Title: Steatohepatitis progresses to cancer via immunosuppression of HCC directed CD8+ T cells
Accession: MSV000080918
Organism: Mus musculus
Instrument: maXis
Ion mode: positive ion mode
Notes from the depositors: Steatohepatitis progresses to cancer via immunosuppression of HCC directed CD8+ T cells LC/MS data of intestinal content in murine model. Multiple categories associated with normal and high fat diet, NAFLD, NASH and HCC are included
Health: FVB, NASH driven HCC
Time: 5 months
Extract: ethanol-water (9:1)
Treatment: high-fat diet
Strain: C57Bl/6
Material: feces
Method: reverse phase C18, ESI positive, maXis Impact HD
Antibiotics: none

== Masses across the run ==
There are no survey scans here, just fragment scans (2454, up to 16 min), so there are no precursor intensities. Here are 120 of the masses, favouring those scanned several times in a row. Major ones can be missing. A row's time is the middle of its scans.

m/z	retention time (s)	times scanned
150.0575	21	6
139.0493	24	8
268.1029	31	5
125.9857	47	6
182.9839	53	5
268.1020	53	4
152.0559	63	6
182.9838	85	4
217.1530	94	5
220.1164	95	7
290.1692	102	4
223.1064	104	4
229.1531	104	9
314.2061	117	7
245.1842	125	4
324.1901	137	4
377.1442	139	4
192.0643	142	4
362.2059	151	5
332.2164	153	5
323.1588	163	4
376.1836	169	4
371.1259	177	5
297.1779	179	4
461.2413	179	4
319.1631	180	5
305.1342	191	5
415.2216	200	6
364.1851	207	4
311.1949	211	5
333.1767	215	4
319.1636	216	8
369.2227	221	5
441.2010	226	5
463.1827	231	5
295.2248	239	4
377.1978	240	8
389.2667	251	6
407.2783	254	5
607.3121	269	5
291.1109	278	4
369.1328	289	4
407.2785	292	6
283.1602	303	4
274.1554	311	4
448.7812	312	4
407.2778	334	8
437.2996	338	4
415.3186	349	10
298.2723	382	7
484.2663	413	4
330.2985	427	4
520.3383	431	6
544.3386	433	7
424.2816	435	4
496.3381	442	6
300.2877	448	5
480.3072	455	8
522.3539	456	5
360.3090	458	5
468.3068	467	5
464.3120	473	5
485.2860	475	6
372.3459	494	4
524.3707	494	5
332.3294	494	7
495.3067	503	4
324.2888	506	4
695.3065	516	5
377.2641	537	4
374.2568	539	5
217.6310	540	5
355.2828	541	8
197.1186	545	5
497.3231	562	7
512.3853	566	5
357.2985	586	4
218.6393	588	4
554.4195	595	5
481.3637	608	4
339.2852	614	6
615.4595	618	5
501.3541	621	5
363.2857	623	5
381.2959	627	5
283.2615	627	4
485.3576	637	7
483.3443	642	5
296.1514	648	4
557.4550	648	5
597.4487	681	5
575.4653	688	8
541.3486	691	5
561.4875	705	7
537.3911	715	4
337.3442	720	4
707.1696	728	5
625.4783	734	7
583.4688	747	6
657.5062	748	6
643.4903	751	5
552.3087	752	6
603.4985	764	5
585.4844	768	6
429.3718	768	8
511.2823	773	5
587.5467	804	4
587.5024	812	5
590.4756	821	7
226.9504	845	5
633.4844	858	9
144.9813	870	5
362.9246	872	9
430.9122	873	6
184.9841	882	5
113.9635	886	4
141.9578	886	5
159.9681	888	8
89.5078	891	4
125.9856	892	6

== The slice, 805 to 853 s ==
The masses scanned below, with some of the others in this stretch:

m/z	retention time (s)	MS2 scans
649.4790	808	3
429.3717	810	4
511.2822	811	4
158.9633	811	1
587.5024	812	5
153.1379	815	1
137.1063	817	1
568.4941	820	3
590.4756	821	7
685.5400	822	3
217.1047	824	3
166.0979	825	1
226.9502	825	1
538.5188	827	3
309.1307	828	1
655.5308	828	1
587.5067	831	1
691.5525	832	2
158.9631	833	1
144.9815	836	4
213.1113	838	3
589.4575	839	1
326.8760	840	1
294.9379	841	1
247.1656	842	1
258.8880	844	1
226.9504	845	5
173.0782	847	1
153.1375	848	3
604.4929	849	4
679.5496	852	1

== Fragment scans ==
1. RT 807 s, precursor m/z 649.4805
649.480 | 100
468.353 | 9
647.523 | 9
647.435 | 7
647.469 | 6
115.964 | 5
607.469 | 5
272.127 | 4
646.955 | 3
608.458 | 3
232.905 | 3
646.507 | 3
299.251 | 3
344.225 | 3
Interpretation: Ion formula probably C40H66NaO5+. Another ion of the same compound would help confirm this.

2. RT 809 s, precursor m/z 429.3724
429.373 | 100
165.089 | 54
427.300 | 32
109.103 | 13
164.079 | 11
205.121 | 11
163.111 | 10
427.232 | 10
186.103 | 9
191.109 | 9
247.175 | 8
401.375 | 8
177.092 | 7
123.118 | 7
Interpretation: The ion is C29H49O2+.

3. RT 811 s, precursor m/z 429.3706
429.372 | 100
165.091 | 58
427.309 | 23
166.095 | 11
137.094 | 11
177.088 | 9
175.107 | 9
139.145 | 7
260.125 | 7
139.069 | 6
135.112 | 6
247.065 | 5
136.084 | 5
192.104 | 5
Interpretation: The ion is C29H49O2+.

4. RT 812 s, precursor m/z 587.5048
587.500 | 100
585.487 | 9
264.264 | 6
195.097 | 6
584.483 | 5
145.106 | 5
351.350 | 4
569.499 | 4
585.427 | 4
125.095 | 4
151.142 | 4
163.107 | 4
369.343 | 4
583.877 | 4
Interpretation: Ion formula probably C38H67O4+. This scan alone may not settle the call.

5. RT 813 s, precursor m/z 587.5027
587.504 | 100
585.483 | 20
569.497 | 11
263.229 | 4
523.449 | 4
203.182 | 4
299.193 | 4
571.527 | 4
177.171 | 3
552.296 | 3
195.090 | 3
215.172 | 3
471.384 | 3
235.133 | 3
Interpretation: Ion formula probably C38H67O4+. This scan alone may not settle the call.

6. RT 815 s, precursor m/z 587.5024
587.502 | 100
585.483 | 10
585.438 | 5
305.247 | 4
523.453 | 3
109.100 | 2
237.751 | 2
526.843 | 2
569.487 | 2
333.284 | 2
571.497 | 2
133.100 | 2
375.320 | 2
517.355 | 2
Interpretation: Ion formula probably C38H67O4+. This scan alone may not settle the call.

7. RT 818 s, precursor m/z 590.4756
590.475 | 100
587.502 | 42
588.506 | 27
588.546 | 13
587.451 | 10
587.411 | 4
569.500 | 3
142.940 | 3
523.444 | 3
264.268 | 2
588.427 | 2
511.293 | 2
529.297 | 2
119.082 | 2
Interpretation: Ion formula probably C34H65NNaO5+. This scan alone may not settle the call.

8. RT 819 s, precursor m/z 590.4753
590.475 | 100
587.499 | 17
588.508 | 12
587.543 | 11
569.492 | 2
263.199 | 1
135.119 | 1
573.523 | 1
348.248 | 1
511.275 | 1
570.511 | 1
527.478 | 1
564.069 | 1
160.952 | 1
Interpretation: Ion formula probably C34H65NNaO5+. Another ion of the same compound would help confirm this.

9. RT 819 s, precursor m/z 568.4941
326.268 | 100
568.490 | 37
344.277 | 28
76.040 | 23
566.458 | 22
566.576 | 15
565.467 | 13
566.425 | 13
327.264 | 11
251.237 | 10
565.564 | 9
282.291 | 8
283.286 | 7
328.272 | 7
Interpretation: C34H66NO5+; most likely C34H65NO5 as [M+H]+. No structure assigned. Estimated probability 0.80.
Chance of each structure for C34H65NO5 [M+H]+:
2-(7-icosanoyloxydodecanoylamino)acetic acid, CCCCCCCCCCCCCCCCCCCC(=O)OC(CCCCC)CCCCCC(=O)NCC(=O)O: 0.06
2-(9-undecanoyloxyhenicosanoylamino)acetic acid, CCCCCCCCCCCCC(CCCCCCCC(=O)NCC(=O)O)OC(=O)CCCCCCCCCC: 0.06
2-(8-hexadecanoyloxyhexadecanoylamino)acetic acid, CCCCCCCCCCCCCCCC(=O)OC(CCCCCCCC)CCCCCCC(=O)NCC(=O)O: 0.05
2-(9-decanoyloxydocosanoylamino)acetic acid, CCCCCCCCCCCCCC(CCCCCCCC(=O)NCC(=O)O)OC(=O)CCCCCCCCC: 0.05
2-(9-dodecanoyloxyicosanoylamino)acetic acid, CCCCCCCCCCCC(=O)OC(CCCCCCCCCCC)CCCCCCCC(=O)NCC(=O)O: 0.05
none of these: 0.73
Peak assignments:
568.490: C34H66NO5+ (precursor)
344.277: C19H38NO4+
326.268: C19H36NO3+
251.237: C17H31O+
76.040: C2H6NO2+

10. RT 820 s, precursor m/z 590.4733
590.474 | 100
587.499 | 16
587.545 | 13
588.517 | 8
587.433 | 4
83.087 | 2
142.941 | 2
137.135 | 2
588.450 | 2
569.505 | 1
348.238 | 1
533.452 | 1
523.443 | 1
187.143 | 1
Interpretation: Elutes with scan 9, and the two masses fit one molecule, C34H65NO5, as [M+H]+ there and [M+Na]+ here. So this ion is probably C34H65NNaO5+.

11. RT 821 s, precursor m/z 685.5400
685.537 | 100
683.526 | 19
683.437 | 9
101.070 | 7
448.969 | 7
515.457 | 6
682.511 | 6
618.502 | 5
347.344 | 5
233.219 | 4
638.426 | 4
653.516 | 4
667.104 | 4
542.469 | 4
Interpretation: Losses from the precursor: CH4O to 653.516. By mass alone: 101.070 C4H9N2O+. No confident formula. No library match.

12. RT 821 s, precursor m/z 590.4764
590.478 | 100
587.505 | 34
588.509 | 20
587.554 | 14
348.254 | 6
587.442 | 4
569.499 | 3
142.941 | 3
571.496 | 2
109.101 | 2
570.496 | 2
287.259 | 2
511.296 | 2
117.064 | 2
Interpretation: Elutes with scan 9, and together they fit one molecule, C34H65NO5, as [M+H]+ there and [M+Na]+ here. So this ion is probably C34H65NNaO5+.

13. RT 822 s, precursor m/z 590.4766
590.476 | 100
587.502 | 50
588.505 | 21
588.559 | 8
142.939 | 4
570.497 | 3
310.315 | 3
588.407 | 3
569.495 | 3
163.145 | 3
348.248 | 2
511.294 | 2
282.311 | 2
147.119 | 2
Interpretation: Elutes with scan 9, and the two masses fit one molecule, C34H65NO5, as [M+H]+ there and [M+Na]+ here. So this ion is probably C34H65NNaO5+.

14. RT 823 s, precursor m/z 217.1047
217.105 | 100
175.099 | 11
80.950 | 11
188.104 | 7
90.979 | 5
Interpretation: Reads as inorganic or metal-containing ion. This scan alone may not settle the call. Estimated probability 0.73.

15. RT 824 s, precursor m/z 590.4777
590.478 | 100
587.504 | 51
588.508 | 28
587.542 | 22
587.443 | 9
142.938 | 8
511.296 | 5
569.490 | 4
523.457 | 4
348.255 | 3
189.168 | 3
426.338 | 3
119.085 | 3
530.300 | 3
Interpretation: Elutes with scan 9, and the two masses fit one molecule, C34H65NO5, as [M+H]+ there and [M+Na]+ here. The ion is then C34H65NNaO5+.

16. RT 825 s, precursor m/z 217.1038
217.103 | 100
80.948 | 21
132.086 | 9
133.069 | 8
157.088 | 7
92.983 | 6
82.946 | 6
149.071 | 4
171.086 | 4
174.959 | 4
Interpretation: Reads as inorganic or metal-containing ion. This scan alone may not settle the call. Estimated probability 0.78.

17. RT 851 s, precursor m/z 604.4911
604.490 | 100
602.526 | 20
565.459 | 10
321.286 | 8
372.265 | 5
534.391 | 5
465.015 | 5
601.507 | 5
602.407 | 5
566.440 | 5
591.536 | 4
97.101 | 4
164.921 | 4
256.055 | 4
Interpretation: By mass alone: 97.101 C7H13+. No confident formula. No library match.

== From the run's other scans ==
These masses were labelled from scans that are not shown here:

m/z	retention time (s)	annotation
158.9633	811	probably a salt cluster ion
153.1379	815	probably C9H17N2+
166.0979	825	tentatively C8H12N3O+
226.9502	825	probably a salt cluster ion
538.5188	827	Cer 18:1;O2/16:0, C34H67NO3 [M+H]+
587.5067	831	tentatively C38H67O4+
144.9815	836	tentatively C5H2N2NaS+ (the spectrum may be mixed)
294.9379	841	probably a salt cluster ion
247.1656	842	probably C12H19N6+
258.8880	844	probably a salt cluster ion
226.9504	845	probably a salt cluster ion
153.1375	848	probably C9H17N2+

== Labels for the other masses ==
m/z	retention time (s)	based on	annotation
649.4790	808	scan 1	tentatively C40H66NaO5+
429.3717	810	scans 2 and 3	probably C29H49O2+
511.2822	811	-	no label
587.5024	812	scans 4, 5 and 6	tentatively C38H67O4+
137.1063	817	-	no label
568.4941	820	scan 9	probably C34H65NO5 [M+H]+
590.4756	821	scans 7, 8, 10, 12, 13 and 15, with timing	probably [M+Na]+ of the molecule that gives 568.4941 (C34H65NO5)
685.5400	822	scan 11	no label
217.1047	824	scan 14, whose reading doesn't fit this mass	no label
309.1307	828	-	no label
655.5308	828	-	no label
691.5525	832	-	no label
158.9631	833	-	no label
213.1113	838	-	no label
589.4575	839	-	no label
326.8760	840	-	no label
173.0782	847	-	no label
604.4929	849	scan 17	no label
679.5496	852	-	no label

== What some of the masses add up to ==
- At 820 s, 2 masses probably come from one molecule, C34H65NO5: 568.4941 [M+H]+ and 590.4756 [M+Na]+.